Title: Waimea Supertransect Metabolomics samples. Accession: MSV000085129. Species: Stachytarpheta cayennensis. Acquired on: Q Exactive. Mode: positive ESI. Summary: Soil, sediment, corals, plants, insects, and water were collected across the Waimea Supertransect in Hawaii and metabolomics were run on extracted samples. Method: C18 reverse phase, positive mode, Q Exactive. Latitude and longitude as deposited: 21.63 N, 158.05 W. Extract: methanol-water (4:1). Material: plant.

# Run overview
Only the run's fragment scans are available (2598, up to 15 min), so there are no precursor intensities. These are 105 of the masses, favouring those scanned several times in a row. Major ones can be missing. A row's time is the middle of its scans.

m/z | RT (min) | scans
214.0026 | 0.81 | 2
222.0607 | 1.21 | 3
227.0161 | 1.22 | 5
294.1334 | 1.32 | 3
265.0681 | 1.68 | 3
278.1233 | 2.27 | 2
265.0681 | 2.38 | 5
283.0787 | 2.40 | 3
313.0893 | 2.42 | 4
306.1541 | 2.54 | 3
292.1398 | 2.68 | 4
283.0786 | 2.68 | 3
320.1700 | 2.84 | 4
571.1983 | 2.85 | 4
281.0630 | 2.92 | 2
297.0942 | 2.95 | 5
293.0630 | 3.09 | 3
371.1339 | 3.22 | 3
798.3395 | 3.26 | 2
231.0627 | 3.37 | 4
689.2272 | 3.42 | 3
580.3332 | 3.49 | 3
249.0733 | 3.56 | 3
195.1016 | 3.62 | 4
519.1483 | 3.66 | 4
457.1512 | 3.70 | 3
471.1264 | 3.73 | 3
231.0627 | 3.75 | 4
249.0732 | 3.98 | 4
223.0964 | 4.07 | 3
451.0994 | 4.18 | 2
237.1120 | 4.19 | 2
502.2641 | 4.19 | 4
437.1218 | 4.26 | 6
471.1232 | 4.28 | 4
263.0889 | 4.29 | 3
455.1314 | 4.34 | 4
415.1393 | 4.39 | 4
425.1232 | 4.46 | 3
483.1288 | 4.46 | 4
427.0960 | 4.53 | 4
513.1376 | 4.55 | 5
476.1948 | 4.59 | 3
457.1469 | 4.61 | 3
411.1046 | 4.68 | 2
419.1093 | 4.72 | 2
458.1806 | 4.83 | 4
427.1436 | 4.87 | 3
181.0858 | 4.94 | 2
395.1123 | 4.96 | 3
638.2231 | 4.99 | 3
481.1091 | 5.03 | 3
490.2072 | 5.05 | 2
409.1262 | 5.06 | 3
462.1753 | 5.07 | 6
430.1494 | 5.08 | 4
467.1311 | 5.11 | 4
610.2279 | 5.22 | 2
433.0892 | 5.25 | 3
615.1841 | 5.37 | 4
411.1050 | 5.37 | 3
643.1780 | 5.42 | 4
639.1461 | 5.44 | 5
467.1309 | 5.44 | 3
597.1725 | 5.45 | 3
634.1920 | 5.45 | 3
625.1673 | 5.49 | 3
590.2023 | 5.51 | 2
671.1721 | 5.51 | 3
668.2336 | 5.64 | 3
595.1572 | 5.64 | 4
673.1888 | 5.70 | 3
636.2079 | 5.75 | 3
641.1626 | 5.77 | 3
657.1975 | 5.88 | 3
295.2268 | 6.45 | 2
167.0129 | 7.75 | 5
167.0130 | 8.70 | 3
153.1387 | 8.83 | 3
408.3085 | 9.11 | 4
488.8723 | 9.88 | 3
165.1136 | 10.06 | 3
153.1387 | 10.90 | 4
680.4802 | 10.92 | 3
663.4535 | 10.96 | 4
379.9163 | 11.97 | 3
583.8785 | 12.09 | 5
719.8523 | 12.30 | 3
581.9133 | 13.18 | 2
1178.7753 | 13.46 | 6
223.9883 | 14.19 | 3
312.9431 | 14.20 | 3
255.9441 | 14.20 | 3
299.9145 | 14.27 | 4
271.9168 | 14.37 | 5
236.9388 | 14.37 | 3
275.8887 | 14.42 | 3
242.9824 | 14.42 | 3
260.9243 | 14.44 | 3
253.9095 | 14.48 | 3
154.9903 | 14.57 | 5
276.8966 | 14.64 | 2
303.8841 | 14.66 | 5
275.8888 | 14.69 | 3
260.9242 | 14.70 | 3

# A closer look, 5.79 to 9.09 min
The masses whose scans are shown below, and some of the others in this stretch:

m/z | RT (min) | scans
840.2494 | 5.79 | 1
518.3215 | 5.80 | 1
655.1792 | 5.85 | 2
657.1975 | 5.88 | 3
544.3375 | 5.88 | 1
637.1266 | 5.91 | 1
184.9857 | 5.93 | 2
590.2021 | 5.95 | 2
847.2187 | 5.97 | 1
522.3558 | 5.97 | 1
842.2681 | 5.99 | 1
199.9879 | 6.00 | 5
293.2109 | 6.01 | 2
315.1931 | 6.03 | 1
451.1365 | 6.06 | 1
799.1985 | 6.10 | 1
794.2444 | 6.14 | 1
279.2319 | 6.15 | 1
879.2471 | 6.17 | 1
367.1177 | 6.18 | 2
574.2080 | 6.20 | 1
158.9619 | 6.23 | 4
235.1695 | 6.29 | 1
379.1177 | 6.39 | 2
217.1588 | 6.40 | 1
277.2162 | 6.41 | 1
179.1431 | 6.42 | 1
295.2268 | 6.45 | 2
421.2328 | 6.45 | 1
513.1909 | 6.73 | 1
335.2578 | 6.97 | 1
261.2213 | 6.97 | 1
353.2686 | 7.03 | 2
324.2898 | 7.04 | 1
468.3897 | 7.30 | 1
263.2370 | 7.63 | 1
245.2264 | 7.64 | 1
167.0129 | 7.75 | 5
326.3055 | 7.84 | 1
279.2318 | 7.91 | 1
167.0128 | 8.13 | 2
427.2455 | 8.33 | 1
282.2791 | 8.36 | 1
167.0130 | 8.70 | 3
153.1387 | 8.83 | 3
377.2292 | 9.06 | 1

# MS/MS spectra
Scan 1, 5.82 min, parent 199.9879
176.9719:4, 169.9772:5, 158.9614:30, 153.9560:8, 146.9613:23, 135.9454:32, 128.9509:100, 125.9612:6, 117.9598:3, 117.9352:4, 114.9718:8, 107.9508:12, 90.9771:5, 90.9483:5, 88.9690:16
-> Reads as inorganic or metal-containing ion.

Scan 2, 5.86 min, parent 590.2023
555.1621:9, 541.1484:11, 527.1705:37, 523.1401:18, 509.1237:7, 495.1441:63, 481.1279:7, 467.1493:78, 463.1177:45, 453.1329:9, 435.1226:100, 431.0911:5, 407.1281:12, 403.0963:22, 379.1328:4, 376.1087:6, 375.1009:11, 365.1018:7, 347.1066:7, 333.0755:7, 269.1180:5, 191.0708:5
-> C32H32NO10+; most likely C32H28O10 as [M+NH4]+. No structure assigned.
Peaks: m/z 527.1705 C31H27O8+ (loss of CH5NO2) | m/z 523.1401 C31H23O8+ | m/z 509.1237 C30H21O8+ | m/z 495.1441 C30H23O7+ | m/z 481.1279 C29H21O7+ | m/z 467.1493 C29H23O6+ (loss of C3H9NO4) | m/z 463.1177 C29H19O6+ | m/z 453.1329 C28H21O6+ (loss of C4H11NO4) | m/z 407.1281 C27H19O4+ (loss of C5H13NO6) | m/z 379.1328 C26H19O3+ | m/z 365.1018 C21H17O6+ | m/z 347.1066 C25H15O2+ | m/z 333.0755 C20H13O5+ | m/z 269.1180 C17H17O3+ | m/z 191.0708 C11H11O3+

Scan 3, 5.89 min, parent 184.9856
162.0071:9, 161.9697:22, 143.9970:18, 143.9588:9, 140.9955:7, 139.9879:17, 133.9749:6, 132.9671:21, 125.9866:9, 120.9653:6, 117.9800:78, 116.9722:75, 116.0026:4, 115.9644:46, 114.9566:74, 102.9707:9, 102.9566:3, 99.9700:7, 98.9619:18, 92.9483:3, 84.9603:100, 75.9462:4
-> Reads as inorganic or metal-containing ion.

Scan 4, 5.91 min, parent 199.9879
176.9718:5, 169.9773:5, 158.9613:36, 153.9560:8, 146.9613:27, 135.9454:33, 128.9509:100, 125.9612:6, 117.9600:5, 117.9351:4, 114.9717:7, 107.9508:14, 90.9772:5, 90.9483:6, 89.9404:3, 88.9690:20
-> Reads as inorganic or metal-containing ion.

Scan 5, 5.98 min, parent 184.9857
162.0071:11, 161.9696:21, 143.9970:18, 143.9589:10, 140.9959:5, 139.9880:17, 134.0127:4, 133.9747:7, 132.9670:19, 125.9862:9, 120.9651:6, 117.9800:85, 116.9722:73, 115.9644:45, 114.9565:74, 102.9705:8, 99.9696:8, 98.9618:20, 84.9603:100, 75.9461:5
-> Reads as inorganic or metal-containing ion.

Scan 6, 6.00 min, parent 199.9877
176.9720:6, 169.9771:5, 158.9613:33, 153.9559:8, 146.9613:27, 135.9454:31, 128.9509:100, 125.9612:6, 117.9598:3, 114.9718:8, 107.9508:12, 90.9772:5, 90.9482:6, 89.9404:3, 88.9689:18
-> Reads as inorganic or metal-containing ion.

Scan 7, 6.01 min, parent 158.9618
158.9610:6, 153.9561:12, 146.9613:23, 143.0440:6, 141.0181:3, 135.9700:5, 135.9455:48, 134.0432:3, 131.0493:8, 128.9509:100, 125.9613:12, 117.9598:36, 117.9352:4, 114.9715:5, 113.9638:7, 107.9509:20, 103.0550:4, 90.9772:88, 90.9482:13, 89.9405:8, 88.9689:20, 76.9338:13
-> Reads as salt cluster ion.

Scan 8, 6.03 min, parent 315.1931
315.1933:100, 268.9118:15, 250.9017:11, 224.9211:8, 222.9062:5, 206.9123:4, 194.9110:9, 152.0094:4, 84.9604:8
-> The ion is C18H28NaO3+. This ion alone may not settle the call.

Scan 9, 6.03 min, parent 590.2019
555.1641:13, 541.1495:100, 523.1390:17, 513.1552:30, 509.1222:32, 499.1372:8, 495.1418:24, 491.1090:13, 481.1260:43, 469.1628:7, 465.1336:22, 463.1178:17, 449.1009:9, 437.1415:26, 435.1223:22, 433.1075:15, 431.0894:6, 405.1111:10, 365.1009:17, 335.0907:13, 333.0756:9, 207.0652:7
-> The ion is C32H32NO10+. This scan alone may not settle the call.
Peaks: m/z 541.1495 C31H25O9+ | m/z 523.1390 C31H23O8+ | m/z 513.1552 C30H25O8+ (loss of C2H7NO2) | m/z 465.1336 C29H21O6+ | m/z 463.1178 C29H19O6+ | m/z 437.1415 C31H19NO2+• | m/z 333.0756 C20H13O5+ | m/z 207.0652 C11H11O4+

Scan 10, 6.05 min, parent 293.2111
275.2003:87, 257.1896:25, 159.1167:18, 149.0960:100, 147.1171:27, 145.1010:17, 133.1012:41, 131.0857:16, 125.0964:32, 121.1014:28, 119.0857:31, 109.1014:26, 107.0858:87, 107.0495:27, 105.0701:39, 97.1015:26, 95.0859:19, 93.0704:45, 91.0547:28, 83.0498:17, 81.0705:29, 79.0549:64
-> Tentatively the lipid FA 18:4;O (C18H28O3, [M+H]+).
Peaks: m/z 275.2003 C18H27O2+ (loss of H2O) | m/z 159.1167 C12H15+ (loss of C6H14O3) | m/z 149.0960 C10H13O+ (loss of C8H16O2) | m/z 147.1171 C11H15+ (loss of C7H14O3) | m/z 145.1010 C11H13+ (loss of C7H16O3) | m/z 133.1012 C10H13+ (loss of C8H16O3) | m/z 131.0857 C10H11+ (loss of C8H18O3) | m/z 125.0964 C8H13O+ (loss of C10H16O2) | m/z 121.1014 C9H13+ (loss of C9H16O3) | m/z 119.0857 C9H11+ (loss of C9H18O3) | m/z 109.1014 C8H13+ (loss of C10H16O3) | m/z 107.0858 C8H11+ (loss of C10H18O3) | m/z 107.0495 C7H7O+ (loss of C11H22O2) | m/z 105.0701 C8H9+ (loss of C10H20O3) | m/z 97.1015 C7H13+ (loss of C11H16O3) | m/z 95.0859 C7H11+ (loss of C11H18O3) | m/z 93.0704 C7H9+ | m/z 91.0547 C7H7+ | m/z 83.0498 C5H7O+ | m/z 81.0705 C6H9+ | m/z 79.0549 C6H7+

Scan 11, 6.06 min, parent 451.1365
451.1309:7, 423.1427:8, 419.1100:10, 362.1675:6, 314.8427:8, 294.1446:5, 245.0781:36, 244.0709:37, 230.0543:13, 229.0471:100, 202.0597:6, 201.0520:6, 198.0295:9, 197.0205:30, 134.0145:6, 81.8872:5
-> C23H24NaO8+; most likely C23H24O8 as [M+Na]+. No structure assigned.
Peaks: m/z 423.1427 C22H24NaO7+ (loss of CO) | m/z 419.1100 C22H20NaO7+ (loss of CH4O) | m/z 245.0781 C12H14NaO4+ | m/z 244.0709 C12H13NaO4+• | m/z 229.0471 C11H10NaO4+ | m/z 201.0520 C10H10NaO3+ | m/z 197.0205 C10H6NaO3+

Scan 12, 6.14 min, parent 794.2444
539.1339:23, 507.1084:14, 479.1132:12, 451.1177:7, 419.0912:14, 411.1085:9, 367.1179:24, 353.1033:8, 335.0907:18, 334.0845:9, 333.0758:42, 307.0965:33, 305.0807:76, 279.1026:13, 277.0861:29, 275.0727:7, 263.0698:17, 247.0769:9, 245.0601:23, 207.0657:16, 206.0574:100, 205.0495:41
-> Best ion formula, uncertain: C43H40NO14+.
Peaks: m/z 539.1339 C31H23O9+ | m/z 507.1084 C30H19O8+ | m/z 479.1132 C29H19O7+ | m/z 451.1177 C28H19O6+ | m/z 419.0912 C27H15O5+ | m/z 411.1085 C22H19O8+ | m/z 367.1179 C21H19O6+ | m/z 353.1033 C20H17O6+ | m/z 333.0758 C20H13O5+ | m/z 307.0965 C19H15O4+ | m/z 305.0807 C19H13O4+ | m/z 279.1026 C18H15O3+ | m/z 277.0861 C18H13O3+ | m/z 247.0769 C17H11O2+ | m/z 245.0601 C17H9O2+ | m/z 207.0657 C11H11O4+ | m/z 206.0574 C11H10O4+• | m/z 205.0495 C11H9O4+

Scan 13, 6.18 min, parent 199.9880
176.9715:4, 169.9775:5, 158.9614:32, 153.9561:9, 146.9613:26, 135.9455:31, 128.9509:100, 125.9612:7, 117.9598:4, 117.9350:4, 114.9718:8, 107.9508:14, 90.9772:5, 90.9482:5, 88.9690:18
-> Reads as inorganic or metal-containing ion.

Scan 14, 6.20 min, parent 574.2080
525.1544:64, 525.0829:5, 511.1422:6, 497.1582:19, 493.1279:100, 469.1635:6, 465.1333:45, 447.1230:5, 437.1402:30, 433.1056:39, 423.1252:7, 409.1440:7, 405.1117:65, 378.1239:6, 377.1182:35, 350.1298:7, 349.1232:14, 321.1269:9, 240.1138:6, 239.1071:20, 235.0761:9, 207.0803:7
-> C32H32NO9+; most likely C32H28O9 as [M+NH4]+. No structure assigned.
Peaks: m/z 525.1544 C31H25O8+ | m/z 493.1279 C30H21O7+ | m/z 465.1333 C29H21O6+ | m/z 447.1230 C29H19O5+ | m/z 437.1402 C28H21O5+ (loss of C4H11NO4) | m/z 423.1252 C27H19O5+ (loss of C5H13NO4) | m/z 409.1440 C27H21O4+ (loss of C5H11NO5) | m/z 377.1182 C26H17O3+ (loss of C6H15NO6) | m/z 349.1232 C25H17O2+ | m/z 239.1071 C16H15O2+ | m/z 235.0761 C16H11O2+ | m/z 207.0803 C15H11O+

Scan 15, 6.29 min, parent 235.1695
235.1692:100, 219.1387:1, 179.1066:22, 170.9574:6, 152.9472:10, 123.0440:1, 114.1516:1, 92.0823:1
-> [M+H]+ of C15H22O2; best candidate, uncertain: 3,5-Ditert-butyl-4-hydroxybenzaldehyde, CC(C)(C)c1cc(C=O)cc(C(C)(C)C)c1O.
Structure candidates for C15H22O2 [M+H]+, most likely first: 3,5-Ditert-butyl-4-hydroxybenzaldehyde, CC(C)(C)c1cc(C=O)cc(C(C)(C)C)c1O (0.63) | 3,5-Di-tert-butylsalicylaldehyde, CC(C)(C)c1cc(C=O)c(O)c(C(C)(C)C)c1 (0.16) | not listed (0.21)
Peaks: m/z 235.1692 C15H23O2+ precursor | m/z 219.1387 C14H19O2+ (loss of CH4) | m/z 179.1066 C11H15O2+ (loss of C4H8) | m/z 123.0440 C7H7O2+ (loss of C8H16)

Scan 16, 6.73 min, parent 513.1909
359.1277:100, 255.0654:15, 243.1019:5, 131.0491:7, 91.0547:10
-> C31H29O7+; most likely C31H28O7 as [M+H]+. No structure assigned. Likely class: Diarylheptanoids.
Structure candidates for C31H28O7 [M+H]+, most likely first: COc1cc(O)c(C(c2ccccc2)c2c(O)c(C)c(O)c3c2OC(c2ccccc2)CC3=O)c(O)c1C (0.10) | not listed (0.90)
Peaks: m/z 359.1277 C23H19O4+ (loss of C8H10O3) | m/z 255.0654 C15H11O4+ | m/z 243.1019 C15H15O3+ | m/z 131.0491 C9H7O+ | m/z 91.0547 C7H7+

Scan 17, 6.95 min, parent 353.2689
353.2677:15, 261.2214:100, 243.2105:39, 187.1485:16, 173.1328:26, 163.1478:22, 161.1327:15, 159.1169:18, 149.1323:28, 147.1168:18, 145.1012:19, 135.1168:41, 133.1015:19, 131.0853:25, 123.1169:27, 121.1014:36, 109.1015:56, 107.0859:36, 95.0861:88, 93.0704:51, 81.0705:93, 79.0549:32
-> Lipid MG 18:3 (C21H36O4, [M+H]+); chains and positions are not fixed.
Peaks: m/z 353.2677 C21H37O4+ precursor | m/z 261.2214 C18H29O+ (loss of C3H8O3) | m/z 243.2105 C18H27+ | m/z 187.1485 C14H19+ | m/z 173.1328 C13H17+ | m/z 163.1478 C12H19+ (loss of C9H18O4) | m/z 161.1327 C12H17+ (loss of C9H20O4) | m/z 159.1169 C12H15+ | m/z 149.1323 C11H17+ | m/z 147.1168 C11H15+ | m/z 145.1012 C11H13+ | m/z 135.1168 C10H15+ | m/z 133.1015 C10H13+ | m/z 131.0853 C10H11+ | m/z 123.1169 C9H15+ | m/z 121.1014 C9H13+ | m/z 109.1015 C8H13+ | m/z 107.0859 C8H11+ | m/z 95.0861 C7H11+ | m/z 93.0704 C7H9+ | m/z 81.0705 C6H9+ | m/z 79.0549 C6H7+

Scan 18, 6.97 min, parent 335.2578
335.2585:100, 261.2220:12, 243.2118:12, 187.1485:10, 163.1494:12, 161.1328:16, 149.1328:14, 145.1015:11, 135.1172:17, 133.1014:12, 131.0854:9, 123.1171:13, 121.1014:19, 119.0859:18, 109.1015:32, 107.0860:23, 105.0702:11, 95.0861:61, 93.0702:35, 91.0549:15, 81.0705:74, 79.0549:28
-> Comes out with scan 17, and the two masses fit one molecule, C21H36O4, as [M+H]+ there and [M+H-H2O]+ here. That would make the ion C21H35O3+.
Peaks: m/z 335.2585 C21H35O3+ precursor | m/z 261.2220 C18H29O+ (loss of C3H6O2) | m/z 243.2118 C18H27+ (loss of C3H8O3) | m/z 187.1485 C14H19+ (loss of C7H16O3) | m/z 163.1494 C12H19+ (loss of C9H16O3) | m/z 161.1328 C12H17+ (loss of C9H18O3) | m/z 149.1328 C11H17+ (loss of C10H18O3) | m/z 145.1015 C11H13+ (loss of C10H22O3) | m/z 135.1172 C10H15+ | m/z 133.1014 C10H13+ | m/z 131.0854 C10H11+ | m/z 123.1171 C9H15+ | m/z 121.1014 C9H13+ | m/z 119.0859 C9H11+ | m/z 109.1015 C8H13+ | m/z 107.0860 C8H11+ | m/z 105.0702 C8H9+ | m/z 95.0861 C7H11+ | m/z 93.0702 C7H9+ | m/z 91.0549 C7H7+ | m/z 81.0705 C6H9+ | m/z 79.0549 C6H7+

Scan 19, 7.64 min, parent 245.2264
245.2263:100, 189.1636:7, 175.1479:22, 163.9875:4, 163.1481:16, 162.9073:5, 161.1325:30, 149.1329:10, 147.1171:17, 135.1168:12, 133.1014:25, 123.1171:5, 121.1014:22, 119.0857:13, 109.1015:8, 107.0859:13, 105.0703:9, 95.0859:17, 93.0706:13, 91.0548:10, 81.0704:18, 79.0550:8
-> The ion is C18H29+.
Peaks: m/z 245.2263 C18H29+ precursor | m/z 189.1636 C14H21+ (loss of C4H8) | m/z 175.1479 C13H19+ (loss of C5H10) | m/z 163.1481 C12H19+ (loss of C6H10) | m/z 161.1325 C12H17+ (loss of C6H12) | m/z 149.1329 C11H17+ (loss of C7H12) | m/z 147.1171 C11H15+ (loss of C7H14) | m/z 135.1168 C10H15+ (loss of C8H14) | m/z 133.1014 C10H13+ (loss of C8H16) | m/z 123.1171 C9H15+ (loss of C9H14) | m/z 121.1014 C9H13+ (loss of C9H16) | m/z 119.0857 C9H11+ (loss of C9H18) | m/z 109.1015 C8H13+ (loss of C10H16) | m/z 107.0859 C8H11+ (loss of C10H18) | m/z 105.0703 C8H9+ (loss of C10H20) | m/z 95.0859 C7H11+ (loss of C11H18) | m/z 93.0706 C7H9+ (loss of C11H20) | m/z 91.0548 C7H7+ (loss of C11H22) | m/z 81.0704 C6H9+ (loss of C12H20) | m/z 79.0550 C6H7+ (loss of C12H22)

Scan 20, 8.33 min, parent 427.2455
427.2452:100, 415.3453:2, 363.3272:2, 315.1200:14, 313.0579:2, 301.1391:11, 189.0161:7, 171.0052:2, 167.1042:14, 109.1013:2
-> C24H36NaO5+; most likely C24H36O5 as [M+Na]+. No structure assigned. Likely class: Benzene and substituted derivatives.
Structure candidates for C24H36O5 [M+Na]+, most likely first: CCCCC(CC)COC(=O)c1ccccc1C(=O)OCC(CC)CCC(C)=O (in silico) (0.08) | 2-O-octanoyl 1-O-octyl benzene-1,2-dicarboxylate, CCCCCCCCOC(=O)c1ccccc1C(=O)OC(=O)CCCCCCC (0.05) | not listed (0.87)
Peaks: m/z 427.2452 C24H36NaO5+ precursor | m/z 315.1200 C16H20NaO5+ (loss of C8H16) | m/z 189.0161 C8H6NaO4+ | m/z 167.1042 C8H16NaO2+ | m/z 109.1013 C8H13+

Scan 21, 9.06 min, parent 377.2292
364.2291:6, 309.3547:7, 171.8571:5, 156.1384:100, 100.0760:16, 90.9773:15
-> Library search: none. No formula scored well. Small ions: 156.1384 C9H18NO+, 100.0760 C5H10NO+.

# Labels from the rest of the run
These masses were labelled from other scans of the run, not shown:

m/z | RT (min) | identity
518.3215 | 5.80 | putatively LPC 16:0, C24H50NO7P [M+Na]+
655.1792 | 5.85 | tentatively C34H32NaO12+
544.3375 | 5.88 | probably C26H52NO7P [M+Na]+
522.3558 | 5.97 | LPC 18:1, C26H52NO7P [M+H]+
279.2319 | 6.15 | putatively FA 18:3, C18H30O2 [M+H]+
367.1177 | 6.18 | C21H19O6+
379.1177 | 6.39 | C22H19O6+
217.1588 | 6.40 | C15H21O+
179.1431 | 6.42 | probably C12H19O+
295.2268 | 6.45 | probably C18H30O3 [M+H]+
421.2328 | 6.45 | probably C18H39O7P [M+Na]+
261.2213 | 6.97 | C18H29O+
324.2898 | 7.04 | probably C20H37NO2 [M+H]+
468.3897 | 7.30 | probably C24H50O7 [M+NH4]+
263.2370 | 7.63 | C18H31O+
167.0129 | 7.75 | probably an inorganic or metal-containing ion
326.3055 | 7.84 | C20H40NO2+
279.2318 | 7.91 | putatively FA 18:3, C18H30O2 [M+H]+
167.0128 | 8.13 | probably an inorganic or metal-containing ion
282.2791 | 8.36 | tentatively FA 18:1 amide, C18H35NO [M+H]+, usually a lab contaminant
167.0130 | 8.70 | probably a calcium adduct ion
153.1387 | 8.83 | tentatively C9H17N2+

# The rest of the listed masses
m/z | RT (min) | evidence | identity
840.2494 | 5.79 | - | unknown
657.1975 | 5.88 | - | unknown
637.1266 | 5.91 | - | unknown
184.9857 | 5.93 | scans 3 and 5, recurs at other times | probably an inorganic or metal-containing ion (perhaps background, or a peak's tail)
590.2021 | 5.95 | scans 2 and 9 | probably C32H28O10 [M+NH4]+
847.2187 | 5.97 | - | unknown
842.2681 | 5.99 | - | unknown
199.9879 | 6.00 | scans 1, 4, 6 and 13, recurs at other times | probably an inorganic or metal-containing ion (perhaps background, or a peak's tail)
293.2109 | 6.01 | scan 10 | tentatively FA 18:4;O, C18H28O3 [M+H]+
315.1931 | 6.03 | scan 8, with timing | probably [M+Na]+ of the molecule that gives 293.2109 (tentatively FA 18:4;O)
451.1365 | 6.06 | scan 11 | probably C23H24O8 [M+Na]+
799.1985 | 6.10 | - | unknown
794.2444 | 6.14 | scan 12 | tentatively C43H40NO14+
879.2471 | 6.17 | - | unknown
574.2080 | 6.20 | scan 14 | probably C32H28O9 [M+NH4]+
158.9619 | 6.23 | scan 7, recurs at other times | probably a salt cluster ion (perhaps background, or a peak's tail)
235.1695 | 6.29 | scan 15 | tentatively 3,5-Ditert-butyl-4-hydroxybenzaldehyde, C15H22O2 [M+H]+, usually a lab contaminant
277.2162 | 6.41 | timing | probably [M+H-H2O]+ of the molecule that gives 295.2268 (C18H30O3)
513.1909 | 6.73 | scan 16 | probably C31H28O7 [M+H]+
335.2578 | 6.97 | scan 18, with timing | probably [M+H-H2O]+ of the molecule that gives 353.2686 (MG 18:3)
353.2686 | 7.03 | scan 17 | MG 18:3, C21H36O4 [M+H]+
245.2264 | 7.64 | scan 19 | C18H29+
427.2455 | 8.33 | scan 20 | probably C24H36O5 [M+Na]+
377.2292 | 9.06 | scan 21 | unknown

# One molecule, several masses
- At 6.01 min, 2 masses probably come from one molecule, tentatively FA 18:4;O (C18H28O3): 293.2109 [M+H]+ and 315.1931 [M+Na]+.
- At 6.45 min, 2 masses probably come from one molecule, C18H30O3: 295.2268 [M+H]+ and 277.2162 [M+H-H2O]+.
- At 7.03 min, 2 masses probably come from one molecule, MG 18:3 (C21H36O4): 353.2686 [M+H]+ and 335.2578 [M+H-H2O]+.